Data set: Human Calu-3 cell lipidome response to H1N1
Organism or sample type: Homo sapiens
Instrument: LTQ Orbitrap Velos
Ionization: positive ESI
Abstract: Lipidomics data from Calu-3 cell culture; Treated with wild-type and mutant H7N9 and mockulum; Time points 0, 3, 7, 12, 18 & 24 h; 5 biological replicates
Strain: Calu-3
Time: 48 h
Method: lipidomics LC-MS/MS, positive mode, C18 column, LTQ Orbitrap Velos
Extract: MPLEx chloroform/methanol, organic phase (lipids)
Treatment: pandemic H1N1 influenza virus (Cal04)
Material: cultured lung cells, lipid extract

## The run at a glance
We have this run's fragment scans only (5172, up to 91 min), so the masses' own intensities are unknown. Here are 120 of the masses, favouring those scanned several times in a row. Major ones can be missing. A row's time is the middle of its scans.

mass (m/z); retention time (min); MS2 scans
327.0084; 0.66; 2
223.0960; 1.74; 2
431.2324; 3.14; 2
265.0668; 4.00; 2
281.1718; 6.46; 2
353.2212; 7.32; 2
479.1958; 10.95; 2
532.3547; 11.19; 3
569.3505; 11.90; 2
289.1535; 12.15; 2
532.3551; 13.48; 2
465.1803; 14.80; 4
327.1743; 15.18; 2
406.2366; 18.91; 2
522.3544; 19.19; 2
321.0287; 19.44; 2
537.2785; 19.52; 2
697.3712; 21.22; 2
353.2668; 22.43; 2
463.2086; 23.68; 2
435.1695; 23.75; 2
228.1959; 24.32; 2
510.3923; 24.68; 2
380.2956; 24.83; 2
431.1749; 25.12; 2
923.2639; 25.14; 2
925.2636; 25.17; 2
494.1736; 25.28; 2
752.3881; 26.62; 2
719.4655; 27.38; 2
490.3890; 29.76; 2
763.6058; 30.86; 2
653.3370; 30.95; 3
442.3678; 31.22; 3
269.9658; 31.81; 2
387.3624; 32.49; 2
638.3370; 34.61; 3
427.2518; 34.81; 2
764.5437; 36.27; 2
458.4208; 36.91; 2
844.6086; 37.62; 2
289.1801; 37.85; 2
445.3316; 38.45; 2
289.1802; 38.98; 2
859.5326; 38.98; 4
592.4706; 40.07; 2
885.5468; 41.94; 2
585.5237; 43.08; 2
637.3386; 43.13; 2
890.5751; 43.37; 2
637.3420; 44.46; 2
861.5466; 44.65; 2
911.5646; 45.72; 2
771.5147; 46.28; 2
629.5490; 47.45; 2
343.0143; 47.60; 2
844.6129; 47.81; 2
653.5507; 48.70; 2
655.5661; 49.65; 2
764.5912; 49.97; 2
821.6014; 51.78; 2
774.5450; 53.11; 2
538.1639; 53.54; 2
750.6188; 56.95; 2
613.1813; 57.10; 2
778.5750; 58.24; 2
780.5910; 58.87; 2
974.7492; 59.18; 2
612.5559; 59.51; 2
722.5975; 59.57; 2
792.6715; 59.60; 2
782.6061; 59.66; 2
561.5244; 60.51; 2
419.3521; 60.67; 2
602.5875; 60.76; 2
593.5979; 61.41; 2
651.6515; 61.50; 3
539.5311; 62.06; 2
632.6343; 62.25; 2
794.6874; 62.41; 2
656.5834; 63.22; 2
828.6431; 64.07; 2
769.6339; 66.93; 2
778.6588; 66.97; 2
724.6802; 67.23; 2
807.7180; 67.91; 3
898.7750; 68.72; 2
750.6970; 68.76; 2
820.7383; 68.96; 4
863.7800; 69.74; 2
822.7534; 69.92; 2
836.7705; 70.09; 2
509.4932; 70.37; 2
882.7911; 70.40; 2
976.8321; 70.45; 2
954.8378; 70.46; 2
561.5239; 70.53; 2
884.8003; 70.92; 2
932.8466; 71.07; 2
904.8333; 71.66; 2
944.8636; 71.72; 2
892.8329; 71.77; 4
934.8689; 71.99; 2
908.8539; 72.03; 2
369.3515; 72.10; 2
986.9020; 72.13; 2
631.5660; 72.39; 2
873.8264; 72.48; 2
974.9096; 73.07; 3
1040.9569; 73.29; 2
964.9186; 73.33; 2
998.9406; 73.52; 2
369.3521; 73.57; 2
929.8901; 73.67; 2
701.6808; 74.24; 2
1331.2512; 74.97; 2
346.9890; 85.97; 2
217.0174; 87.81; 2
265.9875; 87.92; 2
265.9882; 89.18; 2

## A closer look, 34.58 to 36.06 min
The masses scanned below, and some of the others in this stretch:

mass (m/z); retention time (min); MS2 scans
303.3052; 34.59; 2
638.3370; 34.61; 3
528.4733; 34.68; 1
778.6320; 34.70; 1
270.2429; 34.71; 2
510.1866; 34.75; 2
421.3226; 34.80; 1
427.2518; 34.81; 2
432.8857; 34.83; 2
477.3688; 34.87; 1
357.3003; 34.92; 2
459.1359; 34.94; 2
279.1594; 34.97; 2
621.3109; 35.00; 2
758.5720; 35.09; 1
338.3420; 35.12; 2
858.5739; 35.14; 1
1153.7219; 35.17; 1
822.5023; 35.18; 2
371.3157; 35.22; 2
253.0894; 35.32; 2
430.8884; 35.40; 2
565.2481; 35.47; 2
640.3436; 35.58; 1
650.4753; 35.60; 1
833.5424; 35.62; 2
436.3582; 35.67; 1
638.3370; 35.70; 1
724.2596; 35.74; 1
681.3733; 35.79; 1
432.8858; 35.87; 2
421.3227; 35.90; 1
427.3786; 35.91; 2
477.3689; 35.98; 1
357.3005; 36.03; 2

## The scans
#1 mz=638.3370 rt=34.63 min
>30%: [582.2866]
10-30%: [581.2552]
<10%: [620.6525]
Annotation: Tentative composition C33H54NO7P2+. This ion alone may not settle the call.

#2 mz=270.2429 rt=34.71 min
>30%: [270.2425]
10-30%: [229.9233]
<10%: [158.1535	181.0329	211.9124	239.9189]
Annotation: Tentative composition C16H32NO2+. This scan alone may not settle the call.

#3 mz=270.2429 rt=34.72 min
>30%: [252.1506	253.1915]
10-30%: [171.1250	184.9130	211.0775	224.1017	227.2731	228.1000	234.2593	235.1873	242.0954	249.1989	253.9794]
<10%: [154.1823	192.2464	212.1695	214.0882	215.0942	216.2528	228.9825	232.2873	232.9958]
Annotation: Tentative composition C16H32NO2+.

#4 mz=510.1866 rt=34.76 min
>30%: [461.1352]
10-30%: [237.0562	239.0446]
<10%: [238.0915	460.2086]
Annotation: Tentative formulas, best first: C26H28N3O8+, score 0.16. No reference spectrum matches.

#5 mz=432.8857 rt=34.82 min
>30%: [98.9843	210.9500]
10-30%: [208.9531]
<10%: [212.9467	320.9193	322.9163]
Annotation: Likely inorganic or metal-containing ion.

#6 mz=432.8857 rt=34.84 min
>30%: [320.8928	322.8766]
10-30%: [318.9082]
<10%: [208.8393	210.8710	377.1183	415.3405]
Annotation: Likely inorganic or metal-containing ion. This scan alone may not settle the call.

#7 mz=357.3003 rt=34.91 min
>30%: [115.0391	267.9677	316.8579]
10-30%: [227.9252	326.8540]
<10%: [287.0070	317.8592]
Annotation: Tentative composition C21H41O4+. Some main peaks are unassigned, so the spectrum may be mixed.

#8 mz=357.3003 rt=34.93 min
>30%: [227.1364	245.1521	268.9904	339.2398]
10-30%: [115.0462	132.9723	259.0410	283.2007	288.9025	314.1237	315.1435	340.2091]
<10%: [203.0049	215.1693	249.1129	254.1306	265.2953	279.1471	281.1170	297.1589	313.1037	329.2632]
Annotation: Tentative composition C21H41O4+. This scan alone may not settle the call. Some main peaks are unassigned, so the spectrum may be mixed.

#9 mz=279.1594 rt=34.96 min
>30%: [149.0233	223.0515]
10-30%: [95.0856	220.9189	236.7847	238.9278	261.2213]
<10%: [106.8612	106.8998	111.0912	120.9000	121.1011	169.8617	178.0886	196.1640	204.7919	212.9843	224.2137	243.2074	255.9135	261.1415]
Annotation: Ion C16H23O4+, likely [M+H]+ of C16H22O4; structure open. Class: Benzene and substituted derivatives.
Assigned peaks: 149.0233: C8H5O3+; 121.1011: C9H13+; 95.0856: C7H11+

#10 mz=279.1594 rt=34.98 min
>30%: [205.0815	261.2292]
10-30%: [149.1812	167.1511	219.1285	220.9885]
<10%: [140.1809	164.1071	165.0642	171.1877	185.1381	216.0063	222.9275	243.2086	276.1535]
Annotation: The ion is C16H23O4+. This scan alone may not settle the call. Some main peaks are unassigned, so the spectrum may be mixed.

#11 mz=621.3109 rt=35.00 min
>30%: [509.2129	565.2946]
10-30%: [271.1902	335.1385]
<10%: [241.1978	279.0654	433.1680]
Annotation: The ion is C33H51O7P2+. This scan alone may not settle the call. Some main peaks are unassigned, so the spectrum may be mixed.

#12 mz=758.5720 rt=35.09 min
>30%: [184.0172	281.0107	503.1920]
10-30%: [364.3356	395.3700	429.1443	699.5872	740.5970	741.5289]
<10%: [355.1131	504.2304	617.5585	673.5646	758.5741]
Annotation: Tentative composition C42H81NO8P+. This scan alone may not settle the call.

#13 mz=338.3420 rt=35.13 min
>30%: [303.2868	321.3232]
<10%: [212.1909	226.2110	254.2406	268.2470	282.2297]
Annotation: The ion is C22H44NO+. This scan alone may not settle the call. Some main peaks are unassigned, so the spectrum may be mixed.

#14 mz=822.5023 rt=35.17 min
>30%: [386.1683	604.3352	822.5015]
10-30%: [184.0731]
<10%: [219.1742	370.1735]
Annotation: Tentative composition C48H69N3NaO7+. Class: Benzene and substituted derivatives.
Structure candidates for C48H69N3O7 [M+Na]+, most likely first: CC(C)(C)c1cc(Cn2c(=O)n(Cc3cc(C(C)(C)C)c(O)c(C(C)(C)C)c3)c(=O)n(Cc3cc(C(C)(C)C)c(O)c(C(C)(C)CO)c3)c2=O)cc(C(C)(C)C)c1O (in silico): 6%; CC(C)(C)c1cc(Cn2c(=O)n(Cc3cc(C(C)(C)C)c(O)c(C(C)(C)C)c3)c(=O)n(Cc3cc(C(C)(C)C)c(O)c(C(C)(C)C)c3O)c2=O)cc(C(C)(C)C)c1O (in silico): 5%; CC(C)(C)c1cc(Cn2c(=O)n(Cc3cc(C(C)(C)C)c(O)c(C(C)(C)C)c3)c(=O)n(C(O)c3cc(C(C)(C)C)c(O)c(C(C)(C)C)c3)c2=O)cc(C(C)(C)C)c1O (in silico): 4%; not listed: 85%
Assigned peaks: 822.5015: C48H69N3NaO7+ precursor; 386.1683: C18H25N3NaO5+; 370.1735: C18H25N3NaO4+; 219.1742: C15H23O+

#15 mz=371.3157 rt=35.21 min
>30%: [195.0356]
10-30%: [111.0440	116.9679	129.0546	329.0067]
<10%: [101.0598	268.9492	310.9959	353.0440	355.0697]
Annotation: The ion is C22H43O4+. Some main peaks are unassigned, so the spectrum may be mixed.

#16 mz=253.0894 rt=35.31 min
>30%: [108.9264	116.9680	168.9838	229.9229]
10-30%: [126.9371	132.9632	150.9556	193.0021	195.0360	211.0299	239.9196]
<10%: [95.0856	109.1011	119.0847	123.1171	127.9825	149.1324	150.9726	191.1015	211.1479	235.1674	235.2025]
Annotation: By mass alone: 123.1171 C9H15+, 109.1011 C8H13+, 95.0856 C7H11+. Formula: undetermined. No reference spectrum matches.

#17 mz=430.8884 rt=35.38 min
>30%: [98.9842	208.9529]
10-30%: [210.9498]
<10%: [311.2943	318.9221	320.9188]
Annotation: Likely inorganic or metal-containing ion.

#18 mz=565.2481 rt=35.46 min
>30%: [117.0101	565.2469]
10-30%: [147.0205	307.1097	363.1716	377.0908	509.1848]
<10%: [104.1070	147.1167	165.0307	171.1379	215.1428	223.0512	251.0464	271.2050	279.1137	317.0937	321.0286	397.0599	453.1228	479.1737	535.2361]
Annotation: Mass differences fit CH2O to 535.2361, C4H8 to 509.1848. By mass alone: 147.1167 C11H15+, 104.1070 C5H14NO+. Formula: undetermined. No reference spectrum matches.

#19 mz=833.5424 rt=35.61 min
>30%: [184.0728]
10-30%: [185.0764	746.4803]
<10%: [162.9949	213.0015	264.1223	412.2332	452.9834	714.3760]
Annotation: Tentatively the lipid PC 38:9;O (C46H74NO9P, [M+NH4]+). This scan alone may not settle the call.
Assigned peaks: 746.4803: C45H67N2O5P+•; 264.1223: C14H18NO4+; 184.0728: C5H15NO4P+

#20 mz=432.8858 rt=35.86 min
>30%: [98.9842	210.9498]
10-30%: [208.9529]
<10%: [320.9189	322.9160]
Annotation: Likely inorganic or metal-containing ion.

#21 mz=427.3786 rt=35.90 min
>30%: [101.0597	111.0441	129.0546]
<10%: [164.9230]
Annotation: Ion C26H51O4+, likely [M+H]+ of C26H50O4; structure open. Class: Fatty Acyls.
Structure candidates for C26H50O4 [M+H]+, most likely first: bis(8-methylnonyl) hexanedioate, CC(C)CCCCCCCOC(=O)CCCCC(=O)OCCCCCCCC(C)C: 21%; didecyl hexanedioate, CCCCCCCCCCOC(=O)CCCCC(=O)OCCCCCCCCCC: 8%; bis(5-methyl-2-propan-2-ylhexyl) hexanedioate, CC(C)CCC(COC(=O)CCCCC(=O)OCC(CCC(C)C)C(C)C)C(C)C: 3%; not listed: 68%
Assigned peaks: 129.0546: C6H9O3+; 111.0441: C6H7O2+; 101.0597: C5H9O2+

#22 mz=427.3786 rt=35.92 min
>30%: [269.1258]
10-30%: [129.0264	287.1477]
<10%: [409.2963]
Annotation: The ion is C26H51O4+. This scan alone may not settle the call. Some main peaks are unassigned, so the spectrum may be mixed.

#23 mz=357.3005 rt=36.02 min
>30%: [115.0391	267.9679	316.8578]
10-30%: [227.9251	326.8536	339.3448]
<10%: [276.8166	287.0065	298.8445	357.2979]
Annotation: Tentative composition C21H41O4+. Some main peaks are unassigned, so the spectrum may be mixed.

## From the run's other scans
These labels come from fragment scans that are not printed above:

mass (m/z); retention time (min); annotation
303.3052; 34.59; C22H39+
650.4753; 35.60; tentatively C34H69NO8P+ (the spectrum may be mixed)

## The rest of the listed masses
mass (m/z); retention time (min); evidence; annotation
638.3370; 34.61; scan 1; tentatively C33H54NO7P2+
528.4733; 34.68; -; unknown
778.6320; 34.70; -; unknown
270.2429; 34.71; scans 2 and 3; tentatively C16H32NO2+
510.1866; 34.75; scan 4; unknown
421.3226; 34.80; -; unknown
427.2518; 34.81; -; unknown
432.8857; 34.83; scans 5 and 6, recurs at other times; probably an inorganic or metal-containing ion (perhaps background, or a peak's tail)
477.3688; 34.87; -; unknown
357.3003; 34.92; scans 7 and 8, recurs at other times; tentatively C21H41O4+ (the spectrum may be mixed) (perhaps background, or a peak's tail)
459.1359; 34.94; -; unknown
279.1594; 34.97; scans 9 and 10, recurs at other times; probably C16H22O4 [M+H]+ (perhaps background, or a peak's tail)
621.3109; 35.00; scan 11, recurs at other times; probably C33H51O7P2+ (the spectrum may be mixed) (perhaps background, or a peak's tail)
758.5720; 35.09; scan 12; tentatively C42H81NO8P+
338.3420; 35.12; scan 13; probably C22H44NO+ (the spectrum may be mixed)
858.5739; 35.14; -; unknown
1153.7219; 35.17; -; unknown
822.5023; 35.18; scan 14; tentatively C48H69N3NaO7+
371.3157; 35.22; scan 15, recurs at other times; probably C22H43O4+ (the spectrum may be mixed) (perhaps background, or a peak's tail)
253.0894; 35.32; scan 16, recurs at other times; unknown (perhaps background, or a peak's tail)
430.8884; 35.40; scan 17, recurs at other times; probably an inorganic or metal-containing ion (perhaps background, or a peak's tail)
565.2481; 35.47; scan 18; unknown
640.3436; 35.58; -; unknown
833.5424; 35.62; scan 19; tentatively PC 38:9;O, C46H74NO9P [M+NH4]+
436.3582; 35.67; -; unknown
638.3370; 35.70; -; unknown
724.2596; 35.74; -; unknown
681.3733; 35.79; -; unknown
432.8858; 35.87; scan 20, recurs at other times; probably an inorganic or metal-containing ion (perhaps background, or a peak's tail)
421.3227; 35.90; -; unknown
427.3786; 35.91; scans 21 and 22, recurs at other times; probably C26H50O4 [M+H]+ (perhaps background, or a peak's tail)
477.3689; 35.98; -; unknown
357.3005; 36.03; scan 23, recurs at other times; tentatively C21H41O4+ (the spectrum may be mixed) (perhaps background, or a peak's tail)